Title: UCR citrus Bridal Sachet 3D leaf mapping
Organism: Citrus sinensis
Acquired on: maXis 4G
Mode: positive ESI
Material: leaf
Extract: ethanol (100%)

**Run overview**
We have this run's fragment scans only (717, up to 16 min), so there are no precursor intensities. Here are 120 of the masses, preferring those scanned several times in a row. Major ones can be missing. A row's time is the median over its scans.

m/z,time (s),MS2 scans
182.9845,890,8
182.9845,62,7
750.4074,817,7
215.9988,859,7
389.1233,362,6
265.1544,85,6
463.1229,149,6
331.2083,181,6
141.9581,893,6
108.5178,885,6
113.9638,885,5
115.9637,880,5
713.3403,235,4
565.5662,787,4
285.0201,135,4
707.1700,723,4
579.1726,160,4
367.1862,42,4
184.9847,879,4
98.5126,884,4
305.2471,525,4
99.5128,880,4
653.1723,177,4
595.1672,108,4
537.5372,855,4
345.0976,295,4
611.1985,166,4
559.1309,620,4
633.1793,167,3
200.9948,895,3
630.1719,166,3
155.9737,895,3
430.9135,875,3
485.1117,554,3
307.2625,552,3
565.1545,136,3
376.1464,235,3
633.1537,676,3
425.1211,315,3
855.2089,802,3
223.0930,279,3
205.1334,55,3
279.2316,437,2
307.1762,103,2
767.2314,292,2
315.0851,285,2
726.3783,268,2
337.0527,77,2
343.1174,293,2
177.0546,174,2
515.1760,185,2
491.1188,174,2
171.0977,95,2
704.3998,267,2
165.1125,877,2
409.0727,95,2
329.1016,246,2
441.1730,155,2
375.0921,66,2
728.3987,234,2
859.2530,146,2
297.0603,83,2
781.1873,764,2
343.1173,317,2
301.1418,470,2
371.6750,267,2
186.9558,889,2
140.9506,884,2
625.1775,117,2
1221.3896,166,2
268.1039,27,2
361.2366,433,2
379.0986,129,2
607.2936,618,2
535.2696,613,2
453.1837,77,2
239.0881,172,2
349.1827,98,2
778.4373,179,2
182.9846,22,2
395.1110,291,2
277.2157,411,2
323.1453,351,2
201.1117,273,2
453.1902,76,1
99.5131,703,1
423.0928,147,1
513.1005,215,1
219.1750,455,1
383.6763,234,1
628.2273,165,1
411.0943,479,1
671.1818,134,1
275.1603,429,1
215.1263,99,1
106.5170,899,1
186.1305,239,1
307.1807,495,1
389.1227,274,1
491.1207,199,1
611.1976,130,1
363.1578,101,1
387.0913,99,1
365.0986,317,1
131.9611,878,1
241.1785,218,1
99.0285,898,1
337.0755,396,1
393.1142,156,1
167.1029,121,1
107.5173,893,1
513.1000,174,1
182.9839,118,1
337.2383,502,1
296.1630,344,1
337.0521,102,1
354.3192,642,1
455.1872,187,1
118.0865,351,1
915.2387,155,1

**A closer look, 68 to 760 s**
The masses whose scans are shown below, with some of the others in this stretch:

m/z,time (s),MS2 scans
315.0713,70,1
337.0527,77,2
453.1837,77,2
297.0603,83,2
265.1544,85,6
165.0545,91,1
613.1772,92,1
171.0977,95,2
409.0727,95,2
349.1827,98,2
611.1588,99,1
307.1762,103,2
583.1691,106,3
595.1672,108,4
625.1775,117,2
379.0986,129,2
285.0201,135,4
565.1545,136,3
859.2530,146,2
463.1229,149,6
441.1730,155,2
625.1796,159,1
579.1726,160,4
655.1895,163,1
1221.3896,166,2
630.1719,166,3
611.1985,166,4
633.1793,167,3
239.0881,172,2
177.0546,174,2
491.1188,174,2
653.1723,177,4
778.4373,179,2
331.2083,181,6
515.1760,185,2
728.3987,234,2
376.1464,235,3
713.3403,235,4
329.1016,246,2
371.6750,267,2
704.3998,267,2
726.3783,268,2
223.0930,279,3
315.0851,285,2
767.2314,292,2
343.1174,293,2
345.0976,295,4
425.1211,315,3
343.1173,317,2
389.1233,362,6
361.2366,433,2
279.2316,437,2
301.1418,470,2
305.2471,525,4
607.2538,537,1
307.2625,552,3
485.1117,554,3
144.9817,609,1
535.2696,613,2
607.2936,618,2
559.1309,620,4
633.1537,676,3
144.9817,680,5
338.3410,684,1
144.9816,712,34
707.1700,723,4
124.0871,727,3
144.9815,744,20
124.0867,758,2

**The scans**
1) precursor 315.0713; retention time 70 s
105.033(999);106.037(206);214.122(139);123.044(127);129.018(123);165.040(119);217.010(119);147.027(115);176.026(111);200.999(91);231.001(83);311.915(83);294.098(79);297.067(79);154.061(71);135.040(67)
Ion formula C13H15O9+; adduct and structure open. Another ion of the same compound would help confirm this.
Assigned peaks: m/z 165.040 C5H9O6+ (loss of C8H6O3) | m/z 147.027 C5H7O5+ (loss of C8H8O4) | m/z 129.018 C5H5O4+ (loss of C8H10O5) | m/z 123.044 C7H7O2+ (loss of C6H8O7) | m/z 105.033 C7H5O+

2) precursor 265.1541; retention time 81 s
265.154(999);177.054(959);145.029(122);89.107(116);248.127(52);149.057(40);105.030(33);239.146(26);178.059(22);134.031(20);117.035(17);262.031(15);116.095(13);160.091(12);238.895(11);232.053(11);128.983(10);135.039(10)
[M+H]+ of C14H20N2O3: Feruloylputrescine, COc1cc(C=CC(=O)NCCCCN)ccc1O. Class: Cinnamic acids and derivatives.
Assigned peaks: m/z 265.154 C14H21N2O3+ (precursor) | m/z 248.127 C14H18NO3+ (loss of NH3) | m/z 177.054 C10H9O3+ feruloyl acylium | m/z 145.029 C9H5O2+ | m/z 89.107 C4H13N2+ (piece *NCCCCN)
Candidates for C14H20N2O3 [M+H]+, with the chance of each: Feruloylputrescine, COc1cc(C=CC(=O)NCCCCN)ccc1O: 98% | none of these: 2%

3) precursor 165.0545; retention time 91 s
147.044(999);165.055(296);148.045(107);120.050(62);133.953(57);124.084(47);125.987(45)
Ion formula C9H9O3+; adduct and structure open. Class: Cinnamic acids and derivatives.
Assigned peaks: m/z 165.055 C9H9O3+ (precursor) | m/z 147.044 C9H7O2+ (loss of H2O)

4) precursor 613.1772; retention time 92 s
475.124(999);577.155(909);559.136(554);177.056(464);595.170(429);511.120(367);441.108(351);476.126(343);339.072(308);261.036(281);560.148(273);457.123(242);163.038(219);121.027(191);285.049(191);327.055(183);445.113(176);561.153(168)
Likely formula C27H32O16 ([M+H]+, ion C27H33O16+).
Assigned peaks: m/z 577.155 C27H29O14+ (loss of 2 H2O) | m/z 511.120 C26H23O11+ | m/z 327.055 C10H15O12+ | m/z 261.036 C13H9O6+ | m/z 163.038 C9H7O3+ | m/z 121.027 C7H5O2+
Candidates for C27H32O16 [M+H]+, with the chance of each: O=C(CC(=O)c1c(O)c(C2OC(CO)C(O)C(O)C2O)c(O)c(C2OC(CO)C(O)C(O)C2O)c1O)c1ccc(O)cc1: 22% | Hydroxysafflor Yellow A, O=C1C(=C(O)C=Cc2ccc(O)cc2)C(O)=C(C2OC(CO)C(O)C(O)C2O)C(=O)C1(O)C1OC(CO)C(O)C(O)C1O: 11% | O=C1CC(O)(c2ccc(O)cc2)Oc2c1c(O)c(C1OC(CO)C(O)C(O)C1O)c(O)c2C1OC(CO)C(O)C(O)C1O: 10% | O=C1CC(c2ccc(O)c(O)c2)Oc2c1c(O)c(C1OC(CO)C(O)C(O)C1O)c(O)c2C1OC(CO)C(O)C(O)C1O (in silico): 7% | none of these: 50%

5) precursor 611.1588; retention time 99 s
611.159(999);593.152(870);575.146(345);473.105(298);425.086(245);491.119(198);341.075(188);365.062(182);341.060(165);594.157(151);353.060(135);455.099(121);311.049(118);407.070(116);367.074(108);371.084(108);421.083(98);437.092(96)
Ion formula C27H31O16+; adduct and structure open.
Assigned peaks: m/z 611.159 C27H31O16+ (precursor) | m/z 593.152 C27H29O15+ (loss of H2O) | m/z 491.119 C23H23O12+ (loss of C4H8O4) | m/z 473.105 C23H21O11+ (loss of C4H10O5) | m/z 455.099 C16H23O15+ (loss of C11H8O) | m/z 437.092 C16H21O14+ (loss of C11H10O2) | m/z 421.083 C12H21O16+ (loss of C15H10) | m/z 371.084 C12H19O13+

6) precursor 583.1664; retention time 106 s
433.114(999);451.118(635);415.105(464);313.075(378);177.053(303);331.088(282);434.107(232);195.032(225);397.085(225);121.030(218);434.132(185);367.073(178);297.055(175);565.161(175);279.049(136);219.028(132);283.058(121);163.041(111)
Likely formula C26H30O15 ([M+H]+, ion C26H31O15+).
Assigned peaks: m/z 451.118 C21H23O11+ (loss of C5H8O4) | m/z 367.073 C9H19O15+ | m/z 331.088 C10H19O12+ | m/z 313.075 C10H17O11+ | m/z 283.058 C16H11O5+ | m/z 279.049 C13H11O7+ | m/z 219.028 C11H7O5+ | m/z 177.053 C10H9O3+

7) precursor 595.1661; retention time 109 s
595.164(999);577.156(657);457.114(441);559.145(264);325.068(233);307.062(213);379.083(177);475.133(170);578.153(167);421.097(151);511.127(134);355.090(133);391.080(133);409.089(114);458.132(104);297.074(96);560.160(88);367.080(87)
Ion formula C27H31O15+; adduct and structure open. Class: Flavonoids.
Assigned peaks: m/z 595.164 C27H31O15+ (precursor) | m/z 577.156 C27H29O14+ (loss of H2O) | m/z 559.145 C27H27O13+ (loss of 2 H2O) | m/z 421.097 C16H21O13+ (loss of C11H10O2) | m/z 379.083 C14H19O12+ | m/z 367.080 C20H15O7+ | m/z 325.068 C18H13O6+ | m/z 297.074 C17H13O5+

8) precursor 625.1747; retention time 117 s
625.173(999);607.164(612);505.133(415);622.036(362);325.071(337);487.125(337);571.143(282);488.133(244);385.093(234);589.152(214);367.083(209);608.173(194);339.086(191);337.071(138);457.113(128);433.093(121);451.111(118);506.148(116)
Ion formula C28H33O16+; adduct and structure open.
Assigned peaks: m/z 625.173 C28H33O16+ (precursor) | m/z 607.164 C28H31O15+ (loss of H2O) | m/z 589.152 C28H29O14+ (loss of 2 H2O) | m/z 571.143 C28H27O13+ (loss of 3 H2O) | m/z 505.133 C24H25O12+ (loss of C4H8O4) | m/z 451.111 C17H23O14+ (loss of C11H10O2) | m/z 433.093 C17H21O13+ (loss of C11H12O3) | m/z 367.083 C13H19O12+ | m/z 339.086 C19H15O6+ | m/z 337.071 C19H13O6+ | m/z 325.071 C18H13O6+

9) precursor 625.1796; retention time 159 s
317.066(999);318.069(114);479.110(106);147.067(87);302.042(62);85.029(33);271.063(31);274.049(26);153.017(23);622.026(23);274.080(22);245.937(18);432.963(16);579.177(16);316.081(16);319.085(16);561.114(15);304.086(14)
Level 3: C28H32O16 | [M+H]+ | isorhamnetin-3-O-rutinoside or isomer | O=c1c(OC2OC(COC3OC(C)C(O)C(O)C3O)C(O)C(O)C2O)c(-c2ccc(O)c(OC)c2)oc2cc(O)cc(O)c12 Ambiguous: Isorhamnetin 3-O-neohesperidoside (COc1cc(-c2oc3cc(O)cc(O)c3c(=O)c2OC2OC(CO)C(O)C(O)C2OC2OC(C)C(O)C(O)C2O)ccc1O) fits too. (Phenylpropanoids and polyketides / Flavonoids).
Assigned peaks: m/z 317.066 C16H13O7+ | m/z 85.029 C4H5O2+

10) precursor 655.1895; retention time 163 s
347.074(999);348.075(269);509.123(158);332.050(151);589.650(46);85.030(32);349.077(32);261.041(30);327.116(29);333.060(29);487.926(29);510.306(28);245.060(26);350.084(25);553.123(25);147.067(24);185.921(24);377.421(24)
Ion formula C29H35O17+; adduct and structure open. Class: Flavonoids.
Assigned peaks: m/z 509.123 C23H25O13+ (loss of C6H10O4) | m/z 347.074 C17H15O8+

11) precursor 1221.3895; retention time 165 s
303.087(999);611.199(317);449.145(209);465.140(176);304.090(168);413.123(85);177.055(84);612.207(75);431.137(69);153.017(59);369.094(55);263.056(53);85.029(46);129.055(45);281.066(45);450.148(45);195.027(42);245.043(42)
Ion formula C56H69O30+; adduct and structure open. Class: Flavonoids.
Assigned peaks: m/z 431.137 C15H27O14+ | m/z 413.123 C22H21O8+ | m/z 369.094 C20H17O7+ | m/z 303.087 C16H15O6+ | m/z 281.066 C13H13O7+ | m/z 263.056 C13H11O6+ | m/z 245.043 C13H9O5+ | m/z 195.027 C9H7O5+ | m/z 177.055 C10H9O3+ | m/z 153.017 C7H5O4+ | m/z 129.055 C6H9O3+ | m/z 85.029 C4H5O2+

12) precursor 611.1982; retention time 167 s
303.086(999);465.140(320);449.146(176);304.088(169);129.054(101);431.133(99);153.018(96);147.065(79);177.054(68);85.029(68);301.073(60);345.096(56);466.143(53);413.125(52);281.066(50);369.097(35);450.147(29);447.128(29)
Neutral formula C28H34O15 ([M+H]+); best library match Hesperidin, SMILES COc1ccc(C2CC(=O)c3c(O)cc(OC4OC(COC5OC(C)C(O)C(O)C5O)C(O)C(O)C4O)cc3O2)cc1O. A positional isomer or stereoisomer could give the same spectrum. (Flavonoids).
Assigned peaks: m/z 465.140 C22H25O11+ (loss of C6H10O4) | m/z 447.128 C22H23O10+ (loss of C6H12O5) | m/z 431.133 C22H23O9+ (loss of C6H12O6) | m/z 369.097 C20H17O7+ | m/z 345.096 C18H17O7+ | m/z 303.086 C16H15O6+ | m/z 177.054 C10H9O3+ | m/z 153.018 C7H5O4+ | m/z 147.065 C6H11O4+ | m/z 129.054 C6H9O3+ | m/z 85.029 C4H5O2+

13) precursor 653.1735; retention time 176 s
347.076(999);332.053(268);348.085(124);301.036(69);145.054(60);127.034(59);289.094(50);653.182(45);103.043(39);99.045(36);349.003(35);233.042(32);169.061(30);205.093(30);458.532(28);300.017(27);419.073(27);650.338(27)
Ion formula C29H33O17+; adduct and structure open.
Assigned peaks: m/z 347.076 C17H15O8+ | m/z 301.036 C15H9O7+

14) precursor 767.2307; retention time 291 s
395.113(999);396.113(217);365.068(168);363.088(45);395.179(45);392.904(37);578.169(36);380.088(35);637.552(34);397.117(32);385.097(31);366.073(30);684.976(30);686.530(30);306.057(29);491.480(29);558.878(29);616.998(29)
Ion formula C40H40NaO14+; adduct and structure open. Class: Flavonoids.

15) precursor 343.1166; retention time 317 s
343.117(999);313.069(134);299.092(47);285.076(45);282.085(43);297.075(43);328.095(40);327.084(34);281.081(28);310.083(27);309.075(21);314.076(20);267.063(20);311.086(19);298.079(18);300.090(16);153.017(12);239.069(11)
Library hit: Scutellarein tetramethyl ether; C19H18O6; [M+H]+; COc1ccc(-c2cc(=O)c3c(OC)c(OC)c(OC)cc3o2)cc1. Compound class: Phenylpropanoids and polyketides > Flavonoids.
Assigned peaks: m/z 343.117 C19H19O6+ (precursor) | m/z 327.084 C18H15O6+ (loss of CH4) | m/z 313.069 C17H13O6+ (loss of C2H6) | m/z 309.075 C18H13O5+ | m/z 299.092 C17H15O5+ (loss of C2H4O) | m/z 297.075 C17H13O5+ (loss of C2H6O) | m/z 285.076 C16H13O5+ (loss of C3H6O) | m/z 281.081 C17H13O4+ (loss of C2H6O2) | m/z 267.063 C16H11O4+ (loss of C3H8O2) | m/z 239.069 C15H11O3+ (loss of C4H8O3) | m/z 153.017 C7H5O4+ (loss of C12H14O2)

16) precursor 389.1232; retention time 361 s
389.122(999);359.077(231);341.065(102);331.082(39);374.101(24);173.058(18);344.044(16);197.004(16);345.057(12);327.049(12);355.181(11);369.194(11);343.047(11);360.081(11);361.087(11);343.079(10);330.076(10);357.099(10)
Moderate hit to 5-Demethylnobiletin, COc1ccc(-c2cc(=O)c3c(O)c(OC)c(OC)c(OC)c3o2)cc1OC; C20H20O8 as [M+H]+. The formula is firmer than the structure. The spectrum does not separate it from 3'-Demethylnobiletin (COc1ccc(-c2cc(=O)c3c(OC)c(OC)c(OC)c(OC)c3o2)cc1O). Class: Phenylpropanoids and polyketides > Flavonoids.
Assigned peaks: m/z 389.122 C20H21O8+ (precursor) | m/z 359.077 C18H15O8+ (loss of C2H6) | m/z 343.079 C18H15O7+ (loss of C2H6O) | m/z 341.065 C18H13O7+ | m/z 331.082 C17H15O7+ (loss of C3H6O)

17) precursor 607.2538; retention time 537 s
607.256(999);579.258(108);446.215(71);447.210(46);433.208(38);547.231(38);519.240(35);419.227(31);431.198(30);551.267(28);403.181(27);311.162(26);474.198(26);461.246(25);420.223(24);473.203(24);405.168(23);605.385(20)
Best ion formula, uncertain: C35H35N4O6+. A better scan would help confirm this.
Assigned peaks: m/z 607.256 C35H35N4O6+ (precursor) | m/z 579.258 C34H35N4O5+ (loss of CO) | m/z 551.267 C33H35N4O4+ (loss of C2O2) | m/z 547.231 C33H31N4O4+ (loss of C2H4O2) | m/z 519.240 C32H31N4O3+ (loss of C3H4O3) | m/z 473.203 C28H29N2O5+ (loss of C7H6N2O)

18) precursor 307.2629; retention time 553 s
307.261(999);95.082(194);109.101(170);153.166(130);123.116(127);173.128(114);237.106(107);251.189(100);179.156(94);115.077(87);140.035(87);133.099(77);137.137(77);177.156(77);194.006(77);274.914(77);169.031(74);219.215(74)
Ion formula C20H35O2+; adduct and structure open. A better scan would help confirm this.

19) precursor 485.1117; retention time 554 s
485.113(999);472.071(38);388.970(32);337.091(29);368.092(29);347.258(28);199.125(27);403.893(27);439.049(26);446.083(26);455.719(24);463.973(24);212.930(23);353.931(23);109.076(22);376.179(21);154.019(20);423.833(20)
Best ion formula, uncertain: C23H21F3N2NaO3S+. Another ion of the same compound would help confirm this.

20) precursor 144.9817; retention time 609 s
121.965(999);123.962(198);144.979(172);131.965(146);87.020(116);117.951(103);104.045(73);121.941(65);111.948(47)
Likely inorganic or metal-containing ion.

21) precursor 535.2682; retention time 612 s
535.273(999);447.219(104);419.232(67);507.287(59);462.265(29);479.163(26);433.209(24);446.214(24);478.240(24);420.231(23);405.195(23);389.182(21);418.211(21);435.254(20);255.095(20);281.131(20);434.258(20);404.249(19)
No confident match or formula.

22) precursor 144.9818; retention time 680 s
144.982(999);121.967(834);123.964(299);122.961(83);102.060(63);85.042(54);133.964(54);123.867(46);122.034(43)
Likely inorganic or metal-containing ion.

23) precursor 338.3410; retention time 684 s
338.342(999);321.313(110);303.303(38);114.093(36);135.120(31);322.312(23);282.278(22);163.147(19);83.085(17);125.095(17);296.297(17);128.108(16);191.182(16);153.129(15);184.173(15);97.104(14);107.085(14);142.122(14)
Likely formula C22H43NO ([M+H]+, ion C22H44NO+).
Assigned peaks: m/z 338.342 C22H44NO+ (precursor) | m/z 322.312 C21H40NO+ (loss of CH4) | m/z 321.313 C22H41O+ (loss of NH3) | m/z 303.303 C22H39+ (loss of H2O + NH3) | m/z 282.278 C18H36NO+ (loss of C4H8) | m/z 163.147 C12H19+ | m/z 142.122 C8H16NO+ (loss of C14H28) | m/z 128.108 C7H14NO+ | m/z 125.095 C8H13O+ | m/z 107.085 C8H11+ | m/z 83.085 C6H11+

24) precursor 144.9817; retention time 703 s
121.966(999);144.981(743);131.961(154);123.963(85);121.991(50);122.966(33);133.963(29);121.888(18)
Likely inorganic or metal-containing ion.

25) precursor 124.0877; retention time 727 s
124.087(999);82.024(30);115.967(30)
Best ion formula, uncertain: C6H10N3+. A better scan would help confirm this.

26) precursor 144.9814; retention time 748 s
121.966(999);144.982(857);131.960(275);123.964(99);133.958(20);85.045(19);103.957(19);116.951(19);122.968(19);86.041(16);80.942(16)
Likely inorganic or metal-containing ion.

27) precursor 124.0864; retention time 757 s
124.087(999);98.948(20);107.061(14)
Best ion formula, uncertain: C6H10N3+. A better scan would help confirm this.

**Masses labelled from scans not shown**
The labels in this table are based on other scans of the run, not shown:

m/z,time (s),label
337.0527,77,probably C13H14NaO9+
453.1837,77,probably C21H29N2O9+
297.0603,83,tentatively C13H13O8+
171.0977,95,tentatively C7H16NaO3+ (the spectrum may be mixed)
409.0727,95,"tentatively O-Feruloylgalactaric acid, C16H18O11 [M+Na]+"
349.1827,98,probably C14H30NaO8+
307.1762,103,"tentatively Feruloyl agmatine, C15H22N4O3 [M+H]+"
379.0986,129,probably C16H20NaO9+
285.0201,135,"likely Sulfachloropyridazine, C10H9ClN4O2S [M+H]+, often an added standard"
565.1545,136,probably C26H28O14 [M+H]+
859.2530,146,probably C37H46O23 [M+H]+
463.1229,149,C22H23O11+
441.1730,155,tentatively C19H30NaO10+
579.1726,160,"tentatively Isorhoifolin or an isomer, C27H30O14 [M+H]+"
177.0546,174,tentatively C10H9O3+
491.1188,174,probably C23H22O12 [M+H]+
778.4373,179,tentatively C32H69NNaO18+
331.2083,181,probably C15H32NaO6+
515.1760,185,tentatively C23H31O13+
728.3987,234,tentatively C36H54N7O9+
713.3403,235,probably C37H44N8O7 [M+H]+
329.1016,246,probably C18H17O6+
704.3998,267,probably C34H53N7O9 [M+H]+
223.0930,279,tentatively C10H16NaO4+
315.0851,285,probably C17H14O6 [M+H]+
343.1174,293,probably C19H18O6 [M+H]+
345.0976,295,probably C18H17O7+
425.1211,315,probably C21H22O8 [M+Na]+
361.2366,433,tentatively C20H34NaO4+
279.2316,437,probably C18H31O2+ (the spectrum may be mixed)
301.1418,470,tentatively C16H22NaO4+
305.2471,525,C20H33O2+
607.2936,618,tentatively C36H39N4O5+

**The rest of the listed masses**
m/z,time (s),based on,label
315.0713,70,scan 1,probably C13H15O9+
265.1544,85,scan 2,"Feruloylputrescine, C14H20N2O3 [M+H]+"
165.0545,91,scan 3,C9H9O3+
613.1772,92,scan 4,probably C27H32O16 [M+H]+
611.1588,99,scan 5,C27H31O16+
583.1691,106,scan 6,probably C26H30O15 [M+H]+
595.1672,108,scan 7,C27H31O15+
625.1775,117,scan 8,C28H33O16+
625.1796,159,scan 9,"tentatively isorhamnetin-3-O-rutinoside or an isomer, C28H32O16 [M+H]+"
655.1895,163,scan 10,C29H35O17+
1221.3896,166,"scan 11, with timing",probably [2M+H]+ of the molecule that gives 611.1985 (putatively Hesperidin or an isomer)
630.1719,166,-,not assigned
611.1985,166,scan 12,"putatively Hesperidin or an isomer, C28H34O15 [M+H]+"
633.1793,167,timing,probably [M+Na]+ of the molecule that gives 611.1985 (putatively Hesperidin or an isomer)
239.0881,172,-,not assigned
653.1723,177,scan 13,C29H33O17+
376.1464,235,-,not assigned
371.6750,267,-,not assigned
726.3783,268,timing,probably [M+Na]+ of the molecule that gives 704.3998 (C34H53N7O9)
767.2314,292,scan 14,C40H40NaO14+
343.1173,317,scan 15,"putatively Scutellarein tetramethyl ether, C19H18O6 [M+H]+"
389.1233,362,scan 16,"tentatively 5-Demethylnobiletin or an isomer, C20H20O8 [M+H]+"
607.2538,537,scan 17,tentatively C35H35N4O6+
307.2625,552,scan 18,probably C20H35O2+
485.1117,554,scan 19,tentatively C23H21F3N2NaO3S+
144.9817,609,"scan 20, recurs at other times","probably an inorganic or metal-containing ion (perhaps background, or a peak's tail)"
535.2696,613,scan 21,not assigned
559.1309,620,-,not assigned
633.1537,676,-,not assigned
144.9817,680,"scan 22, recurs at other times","probably an inorganic or metal-containing ion (perhaps background, or a peak's tail)"
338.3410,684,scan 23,probably C22H43NO [M+H]+
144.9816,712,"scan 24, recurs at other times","probably an inorganic or metal-containing ion (perhaps background, or a peak's tail)"
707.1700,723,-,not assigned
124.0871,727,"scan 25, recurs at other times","tentatively C6H10N3+ (perhaps background, or a peak's tail)"
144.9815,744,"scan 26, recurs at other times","probably an inorganic or metal-containing ion (perhaps background, or a peak's tail)"
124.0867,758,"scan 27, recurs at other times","tentatively C6H10N3+ (perhaps background, or a peak's tail)"

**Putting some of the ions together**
- At 166 s, 3 masses probably come from one molecule, putatively Hesperidin or an isomer (C28H34O15): 611.1985 [M+H]+, 633.1793 [M+Na]+ and 1221.3896 [2M+H]+.
- At 267 s, 2 masses probably come from one molecule, C34H53N7O9: 704.3998 [M+H]+ and 726.3783 [M+Na]+.